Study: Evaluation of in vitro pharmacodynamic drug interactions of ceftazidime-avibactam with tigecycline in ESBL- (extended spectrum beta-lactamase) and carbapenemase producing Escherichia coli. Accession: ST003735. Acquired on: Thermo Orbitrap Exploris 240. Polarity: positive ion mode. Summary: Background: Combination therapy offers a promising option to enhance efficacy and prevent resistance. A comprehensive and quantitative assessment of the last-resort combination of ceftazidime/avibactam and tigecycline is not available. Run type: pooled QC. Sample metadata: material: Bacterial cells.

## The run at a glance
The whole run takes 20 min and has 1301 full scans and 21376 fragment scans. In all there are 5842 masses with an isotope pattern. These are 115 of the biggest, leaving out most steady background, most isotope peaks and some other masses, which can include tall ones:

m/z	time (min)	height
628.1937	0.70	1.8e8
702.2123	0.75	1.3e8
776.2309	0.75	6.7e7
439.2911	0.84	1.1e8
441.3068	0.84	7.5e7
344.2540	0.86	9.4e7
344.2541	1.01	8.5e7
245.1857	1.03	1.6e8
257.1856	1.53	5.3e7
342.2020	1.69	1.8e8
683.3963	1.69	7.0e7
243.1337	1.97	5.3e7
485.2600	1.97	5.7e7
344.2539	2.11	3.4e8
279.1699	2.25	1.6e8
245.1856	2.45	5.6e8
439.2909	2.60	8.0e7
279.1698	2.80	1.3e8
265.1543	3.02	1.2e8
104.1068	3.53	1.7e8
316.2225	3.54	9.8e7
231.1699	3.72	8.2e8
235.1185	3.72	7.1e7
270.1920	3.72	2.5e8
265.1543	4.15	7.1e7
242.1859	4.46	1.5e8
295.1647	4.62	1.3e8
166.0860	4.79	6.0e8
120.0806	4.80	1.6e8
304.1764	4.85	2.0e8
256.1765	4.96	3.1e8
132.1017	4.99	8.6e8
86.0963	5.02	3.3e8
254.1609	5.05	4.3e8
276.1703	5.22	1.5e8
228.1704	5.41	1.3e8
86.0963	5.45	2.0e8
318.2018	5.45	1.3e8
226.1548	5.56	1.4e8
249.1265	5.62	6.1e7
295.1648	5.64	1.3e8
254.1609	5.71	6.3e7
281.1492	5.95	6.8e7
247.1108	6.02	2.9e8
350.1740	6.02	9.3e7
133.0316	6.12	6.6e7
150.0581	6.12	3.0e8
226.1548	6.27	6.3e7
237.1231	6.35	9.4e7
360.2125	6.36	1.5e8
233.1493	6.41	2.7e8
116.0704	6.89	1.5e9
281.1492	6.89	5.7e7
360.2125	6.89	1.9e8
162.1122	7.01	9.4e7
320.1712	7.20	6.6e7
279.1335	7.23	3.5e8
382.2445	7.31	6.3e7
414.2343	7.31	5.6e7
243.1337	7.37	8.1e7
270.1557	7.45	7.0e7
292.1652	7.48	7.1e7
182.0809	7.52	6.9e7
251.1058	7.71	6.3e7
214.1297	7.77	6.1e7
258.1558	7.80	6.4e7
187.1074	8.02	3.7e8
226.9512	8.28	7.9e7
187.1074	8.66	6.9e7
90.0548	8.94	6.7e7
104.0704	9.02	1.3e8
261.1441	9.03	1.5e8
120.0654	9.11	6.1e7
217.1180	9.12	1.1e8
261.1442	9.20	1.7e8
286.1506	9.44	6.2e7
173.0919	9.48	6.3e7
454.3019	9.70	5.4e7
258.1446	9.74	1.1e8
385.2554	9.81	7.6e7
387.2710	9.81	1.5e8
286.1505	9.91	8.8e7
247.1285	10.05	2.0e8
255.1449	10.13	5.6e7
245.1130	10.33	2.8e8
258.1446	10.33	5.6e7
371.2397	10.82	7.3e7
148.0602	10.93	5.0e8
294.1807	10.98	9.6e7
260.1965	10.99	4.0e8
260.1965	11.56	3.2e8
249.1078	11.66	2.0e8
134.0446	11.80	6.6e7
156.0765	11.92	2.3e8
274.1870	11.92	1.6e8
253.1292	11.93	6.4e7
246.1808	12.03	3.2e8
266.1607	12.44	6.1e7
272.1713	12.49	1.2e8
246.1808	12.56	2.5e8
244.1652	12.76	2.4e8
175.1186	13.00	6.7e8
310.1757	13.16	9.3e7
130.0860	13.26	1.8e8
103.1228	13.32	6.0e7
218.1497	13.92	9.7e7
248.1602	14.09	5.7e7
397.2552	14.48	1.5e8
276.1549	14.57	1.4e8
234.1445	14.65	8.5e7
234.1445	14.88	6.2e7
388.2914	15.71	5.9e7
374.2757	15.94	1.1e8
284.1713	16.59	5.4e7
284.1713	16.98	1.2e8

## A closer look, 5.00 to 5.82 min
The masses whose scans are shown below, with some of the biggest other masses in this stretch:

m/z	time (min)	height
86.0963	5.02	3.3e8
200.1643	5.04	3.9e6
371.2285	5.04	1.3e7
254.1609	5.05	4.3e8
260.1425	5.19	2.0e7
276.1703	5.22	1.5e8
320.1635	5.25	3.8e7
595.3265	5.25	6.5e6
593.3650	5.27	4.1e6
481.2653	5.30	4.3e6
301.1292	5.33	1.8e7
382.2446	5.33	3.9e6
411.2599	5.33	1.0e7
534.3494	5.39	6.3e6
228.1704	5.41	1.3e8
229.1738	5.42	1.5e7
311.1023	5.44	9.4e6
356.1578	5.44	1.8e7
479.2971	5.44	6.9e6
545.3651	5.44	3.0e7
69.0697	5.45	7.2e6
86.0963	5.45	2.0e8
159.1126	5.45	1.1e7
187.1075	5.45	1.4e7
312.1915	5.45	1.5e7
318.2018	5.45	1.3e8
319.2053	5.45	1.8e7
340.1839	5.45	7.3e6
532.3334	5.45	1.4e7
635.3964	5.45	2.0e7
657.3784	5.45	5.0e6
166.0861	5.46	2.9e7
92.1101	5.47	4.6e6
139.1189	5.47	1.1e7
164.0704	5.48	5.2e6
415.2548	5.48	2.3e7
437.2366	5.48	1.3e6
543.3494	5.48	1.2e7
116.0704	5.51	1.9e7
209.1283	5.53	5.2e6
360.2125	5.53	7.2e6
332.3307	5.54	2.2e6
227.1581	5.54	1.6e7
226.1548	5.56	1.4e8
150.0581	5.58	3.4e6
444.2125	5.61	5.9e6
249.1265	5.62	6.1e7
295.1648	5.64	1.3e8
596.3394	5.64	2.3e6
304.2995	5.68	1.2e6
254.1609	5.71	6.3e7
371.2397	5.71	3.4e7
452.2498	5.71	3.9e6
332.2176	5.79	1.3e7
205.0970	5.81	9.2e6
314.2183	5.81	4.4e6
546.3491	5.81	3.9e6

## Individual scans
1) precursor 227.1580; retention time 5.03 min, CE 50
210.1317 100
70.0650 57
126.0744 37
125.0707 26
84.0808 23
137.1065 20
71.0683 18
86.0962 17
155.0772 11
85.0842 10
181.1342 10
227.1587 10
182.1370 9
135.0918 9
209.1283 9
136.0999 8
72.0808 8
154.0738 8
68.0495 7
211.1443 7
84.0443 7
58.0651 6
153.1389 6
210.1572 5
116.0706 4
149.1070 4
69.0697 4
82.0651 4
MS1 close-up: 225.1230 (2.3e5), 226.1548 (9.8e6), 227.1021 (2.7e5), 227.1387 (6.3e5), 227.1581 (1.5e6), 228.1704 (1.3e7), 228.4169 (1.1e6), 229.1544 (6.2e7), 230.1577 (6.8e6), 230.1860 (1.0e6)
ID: Composition C11H20N3O2+; not identified further. What was isolated is the M+1 isotope of that ion.

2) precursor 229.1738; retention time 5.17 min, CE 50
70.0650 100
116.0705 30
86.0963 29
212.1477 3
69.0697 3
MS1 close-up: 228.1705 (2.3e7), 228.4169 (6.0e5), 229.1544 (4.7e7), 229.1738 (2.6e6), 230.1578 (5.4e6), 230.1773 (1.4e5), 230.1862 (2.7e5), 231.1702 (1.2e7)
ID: Composition C11H22N3O2+; not identified further. What was isolated is the M+1 isotope of that ion. The spectrum may be mixed.

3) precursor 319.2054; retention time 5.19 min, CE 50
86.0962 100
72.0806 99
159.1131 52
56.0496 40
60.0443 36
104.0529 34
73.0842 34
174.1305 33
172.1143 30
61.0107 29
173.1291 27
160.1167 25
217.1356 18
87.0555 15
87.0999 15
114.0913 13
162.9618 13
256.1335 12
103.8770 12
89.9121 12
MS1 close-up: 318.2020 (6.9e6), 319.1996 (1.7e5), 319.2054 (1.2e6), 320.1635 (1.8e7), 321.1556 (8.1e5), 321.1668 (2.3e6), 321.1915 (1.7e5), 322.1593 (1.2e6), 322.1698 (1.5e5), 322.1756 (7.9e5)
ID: Ion C14H28N3O5+, likely [M+H]+ of C14H27N3O5; structure open. What was isolated is the M+1 isotope of that ion.

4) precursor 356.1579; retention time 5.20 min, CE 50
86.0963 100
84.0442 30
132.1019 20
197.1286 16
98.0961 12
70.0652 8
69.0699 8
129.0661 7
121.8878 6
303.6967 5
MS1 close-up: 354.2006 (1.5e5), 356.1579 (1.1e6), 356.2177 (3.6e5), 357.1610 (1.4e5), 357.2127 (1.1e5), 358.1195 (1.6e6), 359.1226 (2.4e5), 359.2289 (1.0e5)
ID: Ion C14H27KN3O5+, likely [M+K]+ of C14H27N3O5; structure open. This ion alone may not settle the call.
Peaks: 69.0699 C5H9+; 70.0652 C4H8N+; 84.0442 C4H6NO+; 86.0963 C5H12N+; 98.0961 C6H12N+; 129.0661 C5H9N2O2+; 132.1019 C6H14NO2+; 197.1286 C10H17N2O2+

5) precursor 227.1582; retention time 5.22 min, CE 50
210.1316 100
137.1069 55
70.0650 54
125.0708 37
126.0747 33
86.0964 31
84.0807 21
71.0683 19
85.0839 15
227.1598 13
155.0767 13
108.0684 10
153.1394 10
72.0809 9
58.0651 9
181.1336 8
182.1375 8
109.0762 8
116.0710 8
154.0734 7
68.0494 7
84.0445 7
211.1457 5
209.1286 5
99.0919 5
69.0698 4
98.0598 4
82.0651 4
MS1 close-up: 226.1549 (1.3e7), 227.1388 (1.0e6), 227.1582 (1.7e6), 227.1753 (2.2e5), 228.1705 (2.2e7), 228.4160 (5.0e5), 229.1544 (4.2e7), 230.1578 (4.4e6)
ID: Ion C11H20N3O2+, likely [M+H]+ of C11H19N3O2; structure open. What was isolated is the M+1 isotope of that ion.

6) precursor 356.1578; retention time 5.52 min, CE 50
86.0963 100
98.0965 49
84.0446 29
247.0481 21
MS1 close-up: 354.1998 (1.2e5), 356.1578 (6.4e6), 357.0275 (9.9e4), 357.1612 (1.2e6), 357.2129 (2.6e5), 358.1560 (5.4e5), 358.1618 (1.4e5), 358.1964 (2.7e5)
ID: Ion C14H27KN3O5+, likely [M+K]+ of C14H27N3O5; structure open. This ion alone may not settle the call.
Peaks: 84.0446 C4H6NO+; 86.0963 C5H12N+; 98.0965 C6H12N+

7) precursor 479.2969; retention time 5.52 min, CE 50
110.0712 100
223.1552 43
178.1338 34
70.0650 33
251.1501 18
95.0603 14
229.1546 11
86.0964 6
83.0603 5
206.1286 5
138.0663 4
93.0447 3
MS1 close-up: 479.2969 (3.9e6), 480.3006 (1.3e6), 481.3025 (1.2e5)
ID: Composition C23H39N6O5+; not identified further.
Peaks: 70.0650 C4H8N+; 83.0603 C4H7N2+; 86.0964 C5H12N+; 95.0603 C5H7N2+; 110.0712 C5H8N3+; 138.0663 C6H8N3O+; 178.1338 C10H16N3+; 206.1286 C11H16N3O+; 223.1552 C11H19N4O+; 229.1546 C11H21N2O3+; 251.1501 C12H19N4O2+

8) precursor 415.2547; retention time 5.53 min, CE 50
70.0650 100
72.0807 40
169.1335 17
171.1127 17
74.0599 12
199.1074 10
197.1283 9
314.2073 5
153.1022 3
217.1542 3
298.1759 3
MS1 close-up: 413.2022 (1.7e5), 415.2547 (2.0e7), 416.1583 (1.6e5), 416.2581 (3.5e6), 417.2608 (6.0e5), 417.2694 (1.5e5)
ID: Ion C19H35N4O6+, likely [M+H]+ of C19H34N4O6; structure open.
Peaks: 70.0650 C4H8N+; 72.0807 C4H10N+; 74.0599 C3H8NO+; 169.1335 C9H17N2O+; 171.1127 C8H15N2O2+; 197.1283 C10H17N2O2+; 199.1074 C9H15N2O3+; 314.2073 C15H28N3O4+
Structure candidates for C19H34N4O6 [M+H]+, most likely first: CC(C)C(NC(=O)C(NC(=O)C1CCCN1C(=O)C(N)C(C)O)C(C)C)C(=O)O (in silico) 21%; other 79%

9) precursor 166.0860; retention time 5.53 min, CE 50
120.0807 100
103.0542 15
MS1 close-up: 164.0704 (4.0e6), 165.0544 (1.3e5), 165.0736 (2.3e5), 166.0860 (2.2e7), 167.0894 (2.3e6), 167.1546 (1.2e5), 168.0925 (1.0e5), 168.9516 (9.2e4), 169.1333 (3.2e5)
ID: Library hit: Phenylalanine; C9H11NO2; [M+H]+; NC(Cc1ccccc1)C(=O)O.
Peaks: 103.0542 C8H7+ (CH5NO2 lost); 120.0807 C8H10N+ (CH2O2 lost)

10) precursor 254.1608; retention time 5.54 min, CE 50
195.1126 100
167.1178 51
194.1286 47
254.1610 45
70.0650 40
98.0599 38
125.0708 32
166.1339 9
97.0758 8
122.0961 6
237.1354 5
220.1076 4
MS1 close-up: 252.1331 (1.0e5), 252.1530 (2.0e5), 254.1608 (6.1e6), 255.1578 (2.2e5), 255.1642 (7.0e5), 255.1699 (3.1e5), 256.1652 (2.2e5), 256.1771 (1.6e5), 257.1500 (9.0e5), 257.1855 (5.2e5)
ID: Composition C11H20N5O2+; not identified further. Likely class: Carboxylic acids and derivatives.
Peaks: 70.0650 C4H8N+; 97.0758 C5H9N2+; 98.0599 C5H8NO+; 122.0961 C8H12N+; 125.0708 C6H9N2O+; 166.1339 C9H16N3+ (C2H4N2O2 lost); 167.1178 C9H15N2O+ (C2H5N3O lost); 194.1286 C10H16N3O+ (CH4N2O lost); 195.1126 C10H15N2O2+ (CH5N3 lost); 254.1610 precursor

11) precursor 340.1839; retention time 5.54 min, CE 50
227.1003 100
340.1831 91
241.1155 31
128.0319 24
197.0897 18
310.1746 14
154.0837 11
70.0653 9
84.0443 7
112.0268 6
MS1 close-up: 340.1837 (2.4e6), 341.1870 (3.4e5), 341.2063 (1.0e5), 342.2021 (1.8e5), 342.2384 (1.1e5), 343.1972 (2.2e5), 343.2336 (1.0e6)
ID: This mass peaks at the same time as that of scan 4, and the two masses fit one molecule, C14H27N3O5, as [M+K]+ there and [M+Na]+ here. The ion is then C14H27N3NaO5+.
Peaks: 70.0653 C4H8N+; 84.0443 C4H6NO+; 128.0319 C3H7NNaO3+; 154.0837 C6H13NNaO2+; 197.0897 C7H14N2NaO3+; 227.1003 C8H16N2NaO4+; 241.1155 C9H18N2NaO4+ (C5H9NO lost); 340.1831 precursor
Structure candidates for C14H27N3O5 [M+Na]+, most likely first: Val-Ser-Leu, CC(C)CC(NC(=O)C(CO)NC(=O)C(N)C(C)C)C(=O)O 13%; Val-Ser-Ile, CCC(C)C(NC(=O)C(CO)NC(=O)C(N)C(C)C)C(=O)O 5%; Ser-Val-Leu, CC(C)CC(NC(=O)C(NC(=O)C(N)CO)C(C)C)C(=O)O 4%; other 78%

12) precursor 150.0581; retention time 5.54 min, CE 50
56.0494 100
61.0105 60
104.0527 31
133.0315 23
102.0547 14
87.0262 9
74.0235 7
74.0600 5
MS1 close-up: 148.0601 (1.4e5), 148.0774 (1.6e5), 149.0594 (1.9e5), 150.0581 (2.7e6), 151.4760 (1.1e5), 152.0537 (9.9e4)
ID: Level 2: Methionine | C5H11NO2S | [M+H]+ | C(CSC)C(N)C(=O)O.
Peaks: 56.0494 C3H6N+ (C2H6O2S lost); 61.0105 C2H5S+ (C3H7NO2 lost); 74.0235 C2H4NO2+ (C3H8S lost); 74.0600 C3H8NO+ (C2H4OS lost); 87.0262 C4H7S+ (CH5NO2 lost); 102.0547 C4H8NO2+ (CH4S lost); 104.0527 C4H10NS+ (CH2O2 lost); 133.0315 C5H9O2S+ (NH3 lost)

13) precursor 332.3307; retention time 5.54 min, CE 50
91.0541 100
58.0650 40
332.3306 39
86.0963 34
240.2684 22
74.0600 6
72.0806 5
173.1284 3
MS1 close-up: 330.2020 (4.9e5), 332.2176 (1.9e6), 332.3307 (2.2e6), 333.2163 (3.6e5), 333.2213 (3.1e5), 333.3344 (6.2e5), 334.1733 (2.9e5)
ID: Composition C23H42N+; not identified further.
Peaks: 58.0650 C3H8N+; 72.0806 C4H10N+; 86.0963 C5H12N+; 91.0541 C7H7+; 240.2684 C16H34N+ (C7H8 lost); 332.3306 precursor

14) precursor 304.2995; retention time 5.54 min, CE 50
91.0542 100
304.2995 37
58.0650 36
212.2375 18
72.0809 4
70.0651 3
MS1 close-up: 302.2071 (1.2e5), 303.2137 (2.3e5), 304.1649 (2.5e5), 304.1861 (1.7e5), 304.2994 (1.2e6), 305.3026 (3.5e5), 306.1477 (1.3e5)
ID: Composition C21H38N+; not identified further.
Peaks: 58.0650 C3H8N+; 72.0809 C4H10N+; 91.0542 C7H7+; 212.2375 C14H30N+ (C7H8 lost); 304.2995 precursor

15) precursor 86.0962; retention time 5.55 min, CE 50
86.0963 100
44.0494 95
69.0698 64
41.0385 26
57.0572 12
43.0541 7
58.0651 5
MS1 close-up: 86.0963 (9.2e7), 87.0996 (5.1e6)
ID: Composition C5H12N+; not identified further. Possibly formed in the source.
Peaks: 41.0385 C3H5+ (C2H7N lost); 43.0541 C3H7+ (C2H5N lost); 44.0494 C2H6N+ (C3H6 lost); 58.0651 C3H8N+ (C2H4 lost); 69.0698 C5H9+ (NH3 lost); 86.0963 precursor

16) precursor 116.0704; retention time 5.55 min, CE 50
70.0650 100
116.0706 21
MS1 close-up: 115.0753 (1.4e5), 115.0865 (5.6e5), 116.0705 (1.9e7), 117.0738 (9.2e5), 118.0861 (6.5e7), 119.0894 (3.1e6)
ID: Composition C5H10NO2+; not identified further. Possibly formed in the source.
Peaks: 70.0650 C4H8N+ (CH2O2 lost); 116.0706 precursor

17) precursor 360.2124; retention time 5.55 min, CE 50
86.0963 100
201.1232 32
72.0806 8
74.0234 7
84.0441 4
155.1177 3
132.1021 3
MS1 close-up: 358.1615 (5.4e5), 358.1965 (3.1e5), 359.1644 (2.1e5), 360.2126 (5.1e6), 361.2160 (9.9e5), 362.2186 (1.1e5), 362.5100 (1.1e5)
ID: Ion C16H30N3O6+, likely [M+H]+ of C16H29N3O6; structure open.
Peaks: 72.0806 C4H10N+; 74.0234 C2H4NO2+; 86.0963 C5H12N+; 201.1232 C9H17N2O3+

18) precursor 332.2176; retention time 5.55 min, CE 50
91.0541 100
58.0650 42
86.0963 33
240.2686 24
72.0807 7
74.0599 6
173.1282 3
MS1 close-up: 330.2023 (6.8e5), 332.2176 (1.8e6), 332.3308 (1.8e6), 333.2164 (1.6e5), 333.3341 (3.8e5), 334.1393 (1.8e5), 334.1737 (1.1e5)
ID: Ion C15H30N3O5+, likely [M+H]+ of C15H29N3O5; structure open.
Peaks: 58.0650 C3H8N+; 72.0807 C4H10N+; 74.0599 C3H8NO+; 86.0963 C5H12N+; 91.0541 C7H7+
Structure candidates for C15H29N3O5 [M+H]+, most likely first: Ile-Thr-Val, CCC(C)C(N)C(=O)NC(C(=O)NC(C(=O)O)C(C)C)C(C)O 50%; Leu-Thr-Val, CC(C)CC(N)C(=O)NC(C(=O)NC(C(=O)O)C(C)C)C(C)O 8%; other 42%

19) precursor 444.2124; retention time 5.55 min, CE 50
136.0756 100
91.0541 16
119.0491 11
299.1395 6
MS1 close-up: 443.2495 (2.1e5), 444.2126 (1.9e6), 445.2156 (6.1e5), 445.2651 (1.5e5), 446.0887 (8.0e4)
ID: Composition C23H30N3O6+; not identified further.
Peaks: 91.0541 C7H7+; 119.0491 C8H7O+; 136.0756 C8H10NO+; 299.1395 C17H19N2O3+

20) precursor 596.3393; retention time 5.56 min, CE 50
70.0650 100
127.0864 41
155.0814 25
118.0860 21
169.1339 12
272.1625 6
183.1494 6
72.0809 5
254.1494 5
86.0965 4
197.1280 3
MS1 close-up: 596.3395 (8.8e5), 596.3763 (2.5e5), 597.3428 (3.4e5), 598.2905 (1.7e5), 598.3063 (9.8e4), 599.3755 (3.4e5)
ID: Ion C27H46N7O8+, likely [M+H]+ of C27H45N7O8; structure open.
Peaks: 70.0650 C4H8N+; 72.0809 C4H10N+; 86.0965 C5H12N+; 118.0860 C5H12NO2+; 127.0864 C6H11N2O+; 155.0814 C7H11N2O2+; 169.1339 C9H17N2O+; 183.1494 C10H19N2O+; 254.1494 C12H20N3O3+
Structure candidates for C27H45N7O8 [M+H]+, most likely first: CC(C)CC(NC(=O)C1CCCN1C(=O)CN)C(=O)NCC(=O)N1CCCC1C(=O)NC(C(=O)NCC(=O)O)C(C)C (in silico) 10%; other 90%

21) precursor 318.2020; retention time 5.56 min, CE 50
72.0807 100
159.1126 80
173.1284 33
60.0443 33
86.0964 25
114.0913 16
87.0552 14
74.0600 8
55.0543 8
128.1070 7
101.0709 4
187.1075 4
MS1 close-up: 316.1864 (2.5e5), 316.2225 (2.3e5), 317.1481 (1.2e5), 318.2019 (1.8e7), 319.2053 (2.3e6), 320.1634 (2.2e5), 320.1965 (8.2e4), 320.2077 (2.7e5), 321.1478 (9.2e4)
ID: This mass peaks at the same time as that of scan 4, and together they fit one molecule, C14H27N3O5, as [M+K]+ there and [M+H]+ here. That would make the ion C14H28N3O5+.
Peaks: 55.0543 C4H7+; 60.0443 C2H6NO+; 72.0807 C4H10N+; 74.0600 C3H8NO+; 86.0964 C5H12N+; 87.0552 C3H7N2O+; 114.0913 C6H12NO+; 128.1070 C7H14NO+; 159.1126 C7H15N2O2+; 173.1284 C8H17N2O2+
Structure candidates for C14H27N3O5 [M+H]+, most likely first: Ser-Val-Leu, CC(C)CC(NC(=O)C(NC(=O)C(N)CO)C(C)C)C(=O)O 12%; Ser-Leu-Val, CC(C)CC(NC(=O)C(N)CO)C(=O)NC(C(=O)O)C(C)C 6%; Ser-Val-Ile, CCC(C)C(NC(=O)C(NC(=O)C(N)CO)C(C)C)C(=O)O 4%; other 78%

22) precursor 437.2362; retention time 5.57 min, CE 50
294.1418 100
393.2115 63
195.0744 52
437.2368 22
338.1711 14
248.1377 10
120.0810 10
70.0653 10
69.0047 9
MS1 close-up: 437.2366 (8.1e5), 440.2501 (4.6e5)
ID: Comes out with scan 8, and together they fit one molecule, C19H34N4O6, as [M+H]+ there and [M+Na]+ here. So this ion is probably C19H34N4NaO6+.
Peaks: 70.0653 C4H8N+; 120.0810 C8H10N+; 195.0744 C7H12N2NaO3+; 294.1418 C12H21N3NaO4+; 338.1711 C16H24N3O5+; 437.2368 precursor
Structure candidates for C19H34N4O6 [M+Na]+, most likely first: CC(C)C(NC(=O)C(NC(=O)C1CCCN1C(=O)C(N)C(C)O)C(C)C)C(=O)O (in silico) 12%; CC(C)C(N)C(=O)N1CCCC1C(=O)NC(C(=O)NC(C(=O)O)C(C)C)C(C)O (in silico) 4%; other 84%

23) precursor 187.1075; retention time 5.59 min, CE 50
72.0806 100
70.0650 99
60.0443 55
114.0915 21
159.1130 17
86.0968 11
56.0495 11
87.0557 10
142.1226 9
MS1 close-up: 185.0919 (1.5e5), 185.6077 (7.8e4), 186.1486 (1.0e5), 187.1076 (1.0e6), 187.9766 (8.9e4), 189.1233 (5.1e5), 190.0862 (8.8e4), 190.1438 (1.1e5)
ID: Composition C8H15N2O3+; not identified further.
Peaks: 56.0495 C3H6N+; 60.0443 C2H6NO+; 70.0650 C4H8N+; 72.0806 C4H10N+; 86.0968 C5H12N+; 87.0557 C3H7N2O+; 114.0915 C6H12NO+ (C2H3NO2 lost); 159.1130 C7H15N2O2+ (CO lost)

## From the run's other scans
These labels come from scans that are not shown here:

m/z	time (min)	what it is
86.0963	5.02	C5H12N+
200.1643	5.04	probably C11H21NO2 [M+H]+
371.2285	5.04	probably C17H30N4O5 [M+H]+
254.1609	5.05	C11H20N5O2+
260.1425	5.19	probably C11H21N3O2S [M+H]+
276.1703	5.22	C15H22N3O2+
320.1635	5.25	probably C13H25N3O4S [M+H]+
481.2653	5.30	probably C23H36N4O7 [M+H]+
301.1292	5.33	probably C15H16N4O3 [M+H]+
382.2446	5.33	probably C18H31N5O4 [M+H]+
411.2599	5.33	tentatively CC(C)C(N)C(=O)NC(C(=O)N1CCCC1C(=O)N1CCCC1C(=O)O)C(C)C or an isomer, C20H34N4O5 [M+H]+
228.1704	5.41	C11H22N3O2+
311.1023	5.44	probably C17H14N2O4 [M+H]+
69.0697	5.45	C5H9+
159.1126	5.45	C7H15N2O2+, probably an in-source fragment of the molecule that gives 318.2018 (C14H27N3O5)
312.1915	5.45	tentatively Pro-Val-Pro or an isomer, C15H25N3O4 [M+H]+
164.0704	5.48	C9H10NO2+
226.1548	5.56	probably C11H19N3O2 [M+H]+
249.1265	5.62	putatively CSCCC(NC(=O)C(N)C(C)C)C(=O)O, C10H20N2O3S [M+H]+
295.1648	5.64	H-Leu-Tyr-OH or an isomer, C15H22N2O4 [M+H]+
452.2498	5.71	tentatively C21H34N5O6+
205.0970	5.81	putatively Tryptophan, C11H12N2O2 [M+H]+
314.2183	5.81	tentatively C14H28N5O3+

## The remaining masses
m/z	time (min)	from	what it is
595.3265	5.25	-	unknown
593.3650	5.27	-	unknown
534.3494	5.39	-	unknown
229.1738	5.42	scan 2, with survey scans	probably an isotope peak of 228.1704
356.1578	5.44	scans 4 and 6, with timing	probably [M+K]+ of the molecule that gives 318.2018 (C14H27N3O5)
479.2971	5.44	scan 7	C23H39N6O5+
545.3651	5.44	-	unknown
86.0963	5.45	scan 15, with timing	C5H12N+, probably an in-source fragment of the molecule that gives 318.2018 (C14H27N3O5)
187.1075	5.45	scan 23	C8H15N2O3+
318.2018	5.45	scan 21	probably C14H27N3O5 [M+H]+
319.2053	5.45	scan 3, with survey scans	probably an isotope peak of 318.2018
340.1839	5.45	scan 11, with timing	probably [M+Na]+ of the molecule that gives 318.2018 (C14H27N3O5)
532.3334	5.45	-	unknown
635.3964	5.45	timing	probably [2M+H]+ of the molecule that gives 318.2018 (C14H27N3O5)
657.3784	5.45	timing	probably [2M+Na]+ of the molecule that gives 318.2018 (C14H27N3O5)
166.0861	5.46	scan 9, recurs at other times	putatively Phenylalanine, C9H11NO2 [M+H]+ (perhaps background, or a peak's tail)
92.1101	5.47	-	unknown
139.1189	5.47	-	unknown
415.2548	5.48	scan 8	probably C19H34N4O6 [M+H]+
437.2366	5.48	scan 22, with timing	probably [M+Na]+ of the molecule that gives 415.2548 (C19H34N4O6)
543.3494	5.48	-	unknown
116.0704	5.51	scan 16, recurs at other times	C5H10NO2+ (perhaps background, or a peak's tail)
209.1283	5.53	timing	probably [M+H-NH3]+ of the molecule that gives 226.1548 (C11H19N3O2)
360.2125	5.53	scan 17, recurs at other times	probably C16H29N3O6 [M+H]+ (perhaps background, or a peak's tail)
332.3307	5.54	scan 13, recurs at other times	C23H42N+ (perhaps background, or a peak's tail)
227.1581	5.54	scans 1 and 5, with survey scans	probably an isotope peak of 226.1548
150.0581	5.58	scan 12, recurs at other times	putatively Methionine, C5H11NO2S [M+H]+ (perhaps background, or a peak's tail)
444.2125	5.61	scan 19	C23H30N3O6+
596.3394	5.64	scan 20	probably C27H45N7O8 [M+H]+
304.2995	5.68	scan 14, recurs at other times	C21H38N+ (perhaps background, or a peak's tail)
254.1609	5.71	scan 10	C11H20N5O2+
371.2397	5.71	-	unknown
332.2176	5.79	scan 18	probably C15H29N3O5 [M+H]+
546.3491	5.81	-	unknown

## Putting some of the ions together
- At 5.45 min, 7 masses probably come from one molecule, C14H27N3O5: 318.2018 [M+H]+, 340.1839 [M+Na]+, 356.1578 [M+K]+, 635.3964 [2M+H]+, 657.3784 [2M+Na]+, 86.0963 fragment and 159.1126 fragment.
- At 5.48 min, 2 masses probably come from one molecule, C19H34N4O6: 415.2548 [M+H]+ and 437.2366 [M+Na]+.
- At 5.56 min, 2 masses probably come from one molecule, C11H19N3O2: 226.1548 [M+H]+ and 209.1283 [M+H-NH3]+.